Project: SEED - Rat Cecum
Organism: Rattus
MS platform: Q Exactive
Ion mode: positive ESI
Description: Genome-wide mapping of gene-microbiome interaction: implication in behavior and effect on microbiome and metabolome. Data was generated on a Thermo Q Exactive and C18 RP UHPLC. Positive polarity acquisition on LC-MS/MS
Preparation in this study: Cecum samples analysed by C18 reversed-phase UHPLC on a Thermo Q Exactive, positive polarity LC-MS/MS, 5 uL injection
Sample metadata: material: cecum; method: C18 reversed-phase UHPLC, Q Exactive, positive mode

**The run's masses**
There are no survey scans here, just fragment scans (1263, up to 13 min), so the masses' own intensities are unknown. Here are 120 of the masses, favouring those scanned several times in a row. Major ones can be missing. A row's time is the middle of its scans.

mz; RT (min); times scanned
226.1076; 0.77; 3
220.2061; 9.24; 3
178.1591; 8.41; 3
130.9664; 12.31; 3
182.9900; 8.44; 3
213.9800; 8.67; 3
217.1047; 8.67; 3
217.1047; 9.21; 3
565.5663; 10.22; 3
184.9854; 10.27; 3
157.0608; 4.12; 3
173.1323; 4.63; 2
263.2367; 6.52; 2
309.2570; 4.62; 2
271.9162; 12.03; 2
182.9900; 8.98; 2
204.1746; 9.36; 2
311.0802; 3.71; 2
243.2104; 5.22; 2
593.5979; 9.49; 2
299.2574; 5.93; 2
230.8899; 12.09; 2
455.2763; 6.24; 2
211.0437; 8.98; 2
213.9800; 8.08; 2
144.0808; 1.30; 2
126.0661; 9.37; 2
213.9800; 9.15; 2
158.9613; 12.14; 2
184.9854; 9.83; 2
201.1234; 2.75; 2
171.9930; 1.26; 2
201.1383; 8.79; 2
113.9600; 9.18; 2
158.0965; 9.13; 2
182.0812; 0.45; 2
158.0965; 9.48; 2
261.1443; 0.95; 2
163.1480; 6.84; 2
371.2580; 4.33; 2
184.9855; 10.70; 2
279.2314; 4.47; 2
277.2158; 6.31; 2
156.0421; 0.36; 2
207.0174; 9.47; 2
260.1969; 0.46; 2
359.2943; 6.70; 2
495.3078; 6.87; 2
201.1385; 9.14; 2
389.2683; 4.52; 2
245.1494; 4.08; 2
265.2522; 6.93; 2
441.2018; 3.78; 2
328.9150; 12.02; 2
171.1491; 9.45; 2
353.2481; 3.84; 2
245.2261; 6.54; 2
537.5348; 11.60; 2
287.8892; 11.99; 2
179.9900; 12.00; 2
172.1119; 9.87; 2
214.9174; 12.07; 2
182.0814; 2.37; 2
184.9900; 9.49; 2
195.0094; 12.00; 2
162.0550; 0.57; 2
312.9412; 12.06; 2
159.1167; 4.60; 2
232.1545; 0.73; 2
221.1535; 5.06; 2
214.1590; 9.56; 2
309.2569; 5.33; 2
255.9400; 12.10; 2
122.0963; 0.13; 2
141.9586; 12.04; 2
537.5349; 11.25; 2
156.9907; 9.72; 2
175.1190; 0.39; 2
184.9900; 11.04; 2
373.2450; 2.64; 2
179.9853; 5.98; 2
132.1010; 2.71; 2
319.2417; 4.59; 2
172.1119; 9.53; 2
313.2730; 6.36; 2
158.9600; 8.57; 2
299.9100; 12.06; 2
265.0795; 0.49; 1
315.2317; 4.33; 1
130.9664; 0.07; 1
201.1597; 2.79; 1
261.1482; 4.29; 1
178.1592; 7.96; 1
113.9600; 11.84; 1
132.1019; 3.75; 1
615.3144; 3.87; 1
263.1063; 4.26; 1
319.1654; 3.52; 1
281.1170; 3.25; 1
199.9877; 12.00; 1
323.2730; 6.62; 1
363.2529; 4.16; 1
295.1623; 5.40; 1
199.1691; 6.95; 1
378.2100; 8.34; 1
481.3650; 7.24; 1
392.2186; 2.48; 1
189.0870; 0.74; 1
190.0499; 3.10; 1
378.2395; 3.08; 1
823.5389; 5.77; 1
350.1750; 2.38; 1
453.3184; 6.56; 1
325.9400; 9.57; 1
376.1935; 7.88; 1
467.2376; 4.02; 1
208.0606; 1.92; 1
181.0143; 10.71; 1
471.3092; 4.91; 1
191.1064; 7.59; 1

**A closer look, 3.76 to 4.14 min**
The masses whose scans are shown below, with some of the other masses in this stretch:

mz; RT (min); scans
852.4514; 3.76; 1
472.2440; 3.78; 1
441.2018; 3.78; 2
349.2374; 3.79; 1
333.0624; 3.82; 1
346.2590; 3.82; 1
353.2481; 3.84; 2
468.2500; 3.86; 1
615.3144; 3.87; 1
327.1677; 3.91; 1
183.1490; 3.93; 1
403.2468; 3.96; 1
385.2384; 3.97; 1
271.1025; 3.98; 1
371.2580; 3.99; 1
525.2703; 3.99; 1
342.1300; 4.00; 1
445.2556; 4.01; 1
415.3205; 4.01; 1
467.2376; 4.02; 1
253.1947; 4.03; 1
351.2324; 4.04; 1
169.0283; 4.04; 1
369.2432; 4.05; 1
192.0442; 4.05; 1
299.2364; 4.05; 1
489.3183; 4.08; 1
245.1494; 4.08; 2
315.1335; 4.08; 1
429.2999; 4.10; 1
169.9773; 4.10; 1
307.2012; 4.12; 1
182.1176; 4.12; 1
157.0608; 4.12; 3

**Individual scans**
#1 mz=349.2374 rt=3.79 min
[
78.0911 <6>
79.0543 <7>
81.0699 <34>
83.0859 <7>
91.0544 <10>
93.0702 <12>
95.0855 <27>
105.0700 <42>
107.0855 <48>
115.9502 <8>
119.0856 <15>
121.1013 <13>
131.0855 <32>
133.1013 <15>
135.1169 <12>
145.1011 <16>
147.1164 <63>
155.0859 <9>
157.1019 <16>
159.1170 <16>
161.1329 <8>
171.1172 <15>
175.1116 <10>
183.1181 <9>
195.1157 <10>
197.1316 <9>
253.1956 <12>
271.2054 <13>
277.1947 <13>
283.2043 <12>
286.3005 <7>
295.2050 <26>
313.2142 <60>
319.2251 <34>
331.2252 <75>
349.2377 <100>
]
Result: The ion is C21H33O4+. Estimated probability 1.00.
Fragment ions:
349.2377 C21H33O4+ precursor
295.2050 C21H27O+ (loss of 3 H2O)
277.1947 C21H25+
271.2054 C19H27O+ (loss of C2H6O3)
253.1956 C19H25+
175.1116 C12H15O+
171.1172 C13H15+
161.1329 C12H17+
159.1170 C12H15+
157.1019 C12H13+
155.0859 C12H11+
147.1164 C11H15+
145.1011 C11H13+
135.1169 C10H15+
133.1013 C10H13+
131.0855 C10H11+
121.1013 C9H13+
119.0856 C9H11+
107.0855 C8H11+
105.0700 C8H9+
95.0855 C7H11+
93.0702 C7H9+
91.0544 C7H7+
83.0859 C6H11+
81.0699 C6H9+
79.0543 C6H7+

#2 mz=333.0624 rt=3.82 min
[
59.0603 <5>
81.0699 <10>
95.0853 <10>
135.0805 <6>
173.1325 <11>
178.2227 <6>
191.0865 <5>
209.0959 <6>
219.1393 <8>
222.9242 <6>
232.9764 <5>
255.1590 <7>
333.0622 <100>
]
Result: The ion is C12H14N4NaO4S+. Another ion of the same compound would help confirm this.

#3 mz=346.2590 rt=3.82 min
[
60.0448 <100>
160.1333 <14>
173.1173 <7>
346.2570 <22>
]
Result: Best ion formula, uncertain: C18H36NO5+. This scan alone may not settle the call. Estimated probability 0.84.
Fragment ions:
346.2570 C18H36NO5+ precursor
173.1173 C9H17O3+
160.1333 C8H18NO2+
60.0448 C2H6NO+

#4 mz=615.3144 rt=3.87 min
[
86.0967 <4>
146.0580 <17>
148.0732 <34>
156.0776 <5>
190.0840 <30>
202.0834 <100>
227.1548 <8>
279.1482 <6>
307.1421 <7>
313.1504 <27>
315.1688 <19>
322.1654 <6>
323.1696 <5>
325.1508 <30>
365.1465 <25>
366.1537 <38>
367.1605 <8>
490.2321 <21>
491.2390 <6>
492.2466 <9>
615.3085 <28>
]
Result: [M+Na]+ of C33H44N4O6; best candidate, uncertain: Urobilinogen, CCC1=C(C)C(Cc2[nH]c(Cc3[nH]c(CC4NC(=O)C(C)=C4CC)c(C)c3CCC(=O)O)c(CCC(=O)O)c2C)NC1=O. Estimated probability 0.63. Likely class: Tetrapyrroles and derivatives.
Chance of each structure for C33H44N4O6 [M+Na]+:
Urobilinogen, CCC1=C(C)C(Cc2[nH]c(Cc3[nH]c(CC4NC(=O)C(C)=C4CC)c(C)c3CCC(=O)O)c(CCC(=O)O)c2C)NC1=O: 0.63
CCC1=C(C)C(Cc2[nH]c(Cc3[nH]c(CC4NC(=O)C(CC)=C4C)c(C)c3CCC(=O)O)c(CCC(=O)O)c2C)NC1=O: 0.04
other: 0.33
Fragment ions:
615.3085 C33H44N4NaO6+ precursor
492.2466 C26H35N3NaO5+
367.1605 C16H23N4O6+
366.1537 C16H22N4O6+•
325.1508 C14H21N4O5+
323.1696 C13H24N4NaO4+
322.1654 C17H24NO5+
315.1688 C16H24N2NaO3+
313.1504 C13H21N4O5+
307.1421 C17H20N2NaO2+
279.1482 C18H19N2O+
227.1548 C15H19N2+
202.0834 C10H13NNaO2+
190.0840 C9H13NNaO2+
148.0732 C7H11NNaO+
146.0580 C7H9NNaO+
86.0967 C5H12N+

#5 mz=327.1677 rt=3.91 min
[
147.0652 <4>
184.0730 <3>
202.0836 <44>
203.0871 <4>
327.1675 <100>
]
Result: Best ion formula, uncertain: C17H24N2NaO3+. Estimated probability 0.69.
Fragment ions:
327.1675 C17H24N2NaO3+ precursor
202.0836 C10H13NNaO2+

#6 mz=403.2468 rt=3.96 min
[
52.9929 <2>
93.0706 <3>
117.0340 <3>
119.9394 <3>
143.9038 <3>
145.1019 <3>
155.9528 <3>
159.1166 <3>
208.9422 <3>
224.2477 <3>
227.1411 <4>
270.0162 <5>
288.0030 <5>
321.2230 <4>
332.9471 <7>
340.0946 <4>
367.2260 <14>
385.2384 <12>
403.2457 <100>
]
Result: Best ion formula, uncertain: C24H35O5+.

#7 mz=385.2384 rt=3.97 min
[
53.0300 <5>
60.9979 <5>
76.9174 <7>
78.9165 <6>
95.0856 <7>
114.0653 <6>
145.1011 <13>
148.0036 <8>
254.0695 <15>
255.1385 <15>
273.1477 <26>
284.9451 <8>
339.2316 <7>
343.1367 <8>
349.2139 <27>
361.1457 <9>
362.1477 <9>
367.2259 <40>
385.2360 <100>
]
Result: Best ion formula, uncertain: C24H33O4+. This scan alone may not settle the call.

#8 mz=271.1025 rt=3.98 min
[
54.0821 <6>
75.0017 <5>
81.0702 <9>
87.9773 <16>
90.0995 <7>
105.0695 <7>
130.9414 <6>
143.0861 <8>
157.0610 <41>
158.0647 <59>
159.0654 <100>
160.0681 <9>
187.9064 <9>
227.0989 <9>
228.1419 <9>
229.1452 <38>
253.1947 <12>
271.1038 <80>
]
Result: Fragments with one fitting formula: 157.0610 C6H9N2O3+. No formula scored well. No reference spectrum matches.

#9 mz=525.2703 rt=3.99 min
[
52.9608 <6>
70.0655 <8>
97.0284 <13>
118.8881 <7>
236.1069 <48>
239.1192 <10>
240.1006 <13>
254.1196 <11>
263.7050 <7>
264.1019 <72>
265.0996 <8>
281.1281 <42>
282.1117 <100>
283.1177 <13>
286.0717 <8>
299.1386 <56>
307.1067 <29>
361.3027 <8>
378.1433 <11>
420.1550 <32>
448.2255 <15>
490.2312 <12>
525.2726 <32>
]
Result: Fragments with one fitting formula: 97.0284 C5H5O2+, 70.0655 C4H8N+. No formula scored well. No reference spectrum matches.

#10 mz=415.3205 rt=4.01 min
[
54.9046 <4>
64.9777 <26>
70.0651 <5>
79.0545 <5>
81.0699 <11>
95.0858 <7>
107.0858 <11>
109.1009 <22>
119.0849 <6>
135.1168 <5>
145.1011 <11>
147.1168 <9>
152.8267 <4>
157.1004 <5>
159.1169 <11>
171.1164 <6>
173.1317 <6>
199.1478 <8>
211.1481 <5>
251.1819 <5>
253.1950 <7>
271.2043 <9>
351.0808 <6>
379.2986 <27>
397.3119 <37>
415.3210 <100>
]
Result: Losses from the precursor: 2 H2O to 379.2986. Fragments with one fitting formula: 171.1164 C13H15+, 159.1169 C12H15+, 147.1168 C11H15+, 145.1011 C11H13+, 135.1168 C10H15+, 109.1009 C8H13+, 107.0858 C8H11+, 95.0858 C7H11+, 81.0699 C6H9+, 79.0545 C6H7+, 70.0651 C4H8N+. No formula scored well. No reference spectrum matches.

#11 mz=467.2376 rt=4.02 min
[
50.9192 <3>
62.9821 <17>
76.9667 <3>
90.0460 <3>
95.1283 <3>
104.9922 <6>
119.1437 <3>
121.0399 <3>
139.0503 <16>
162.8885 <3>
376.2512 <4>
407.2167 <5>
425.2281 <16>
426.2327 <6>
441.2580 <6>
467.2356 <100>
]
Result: Losses from the precursor: C2H2O to 425.2281, C2H4O2 to 407.2167. Fragments with one fitting formula: 139.0503 C6H7N2O2+. No formula scored well. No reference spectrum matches.

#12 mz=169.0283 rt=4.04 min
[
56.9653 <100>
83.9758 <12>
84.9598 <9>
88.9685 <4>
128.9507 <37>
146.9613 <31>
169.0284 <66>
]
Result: Reads as inorganic or metal-containing ion. Estimated probability 0.80.

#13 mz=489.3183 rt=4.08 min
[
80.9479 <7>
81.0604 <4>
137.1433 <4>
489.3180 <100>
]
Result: Best ion formula, uncertain: C27H46NaO6+. This scan alone may not settle the call.

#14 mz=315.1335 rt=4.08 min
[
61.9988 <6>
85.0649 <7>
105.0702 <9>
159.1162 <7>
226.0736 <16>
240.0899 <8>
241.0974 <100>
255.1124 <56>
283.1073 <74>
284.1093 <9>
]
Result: Ion C17H19N2O4+, likely [M+H]+ of C17H18N2O4; structure open. Estimated probability 0.80.
Fragment ions:
283.1073 C16H15N2O3+ (loss of CH4O)
255.1124 C15H15N2O2+ (loss of C2H4O2)
241.0974 C14H13N2O2+ (loss of C3H6O2)
226.0736 C13H10N2O2+•
159.1162 C12H15+
105.0702 C8H9+
85.0649 C5H9O+

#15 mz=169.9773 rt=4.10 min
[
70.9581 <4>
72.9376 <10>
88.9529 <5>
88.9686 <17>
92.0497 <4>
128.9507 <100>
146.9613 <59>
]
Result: Reads as inorganic or metal-containing ion. Estimated probability 0.80.

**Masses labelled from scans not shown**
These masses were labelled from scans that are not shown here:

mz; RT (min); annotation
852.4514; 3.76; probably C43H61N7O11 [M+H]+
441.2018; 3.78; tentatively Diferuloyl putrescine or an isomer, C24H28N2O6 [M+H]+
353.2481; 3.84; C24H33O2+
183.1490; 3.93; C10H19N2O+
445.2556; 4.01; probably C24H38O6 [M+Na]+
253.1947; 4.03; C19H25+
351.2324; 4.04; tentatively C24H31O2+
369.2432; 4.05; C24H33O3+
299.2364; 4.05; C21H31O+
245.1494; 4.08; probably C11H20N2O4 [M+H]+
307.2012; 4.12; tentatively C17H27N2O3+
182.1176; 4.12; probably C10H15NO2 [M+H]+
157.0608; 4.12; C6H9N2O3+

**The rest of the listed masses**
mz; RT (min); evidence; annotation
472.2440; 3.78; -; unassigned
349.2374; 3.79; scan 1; C21H33O4+
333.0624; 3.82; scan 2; probably C12H14N4NaO4S+
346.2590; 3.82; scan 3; tentatively C18H36NO5+
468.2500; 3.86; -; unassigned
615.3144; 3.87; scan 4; tentatively Urobilinogen, C33H44N4O6 [M+Na]+
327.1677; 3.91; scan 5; tentatively C17H24N2NaO3+
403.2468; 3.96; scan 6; tentatively C24H35O5+
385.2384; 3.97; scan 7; tentatively C24H33O4+
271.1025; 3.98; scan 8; unassigned
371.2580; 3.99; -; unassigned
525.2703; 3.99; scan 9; unassigned
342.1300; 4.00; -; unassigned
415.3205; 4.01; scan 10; unassigned
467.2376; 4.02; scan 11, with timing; probably [M+2Na-H]+ of the molecule that gives 445.2556 (C24H38O6)
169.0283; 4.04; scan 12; probably an inorganic or metal-containing ion
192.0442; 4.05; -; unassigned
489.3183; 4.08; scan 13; tentatively C27H46NaO6+
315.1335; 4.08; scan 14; probably C17H18N2O4 [M+H]+
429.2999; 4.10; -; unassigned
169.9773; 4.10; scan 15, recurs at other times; probably an inorganic or metal-containing ion (perhaps background, or a peak's tail)

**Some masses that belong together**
- At 4.01 min, 2 masses probably come from one molecule, C24H38O6: 445.2556 [M+Na]+ and 467.2376 [M+2Na-H]+.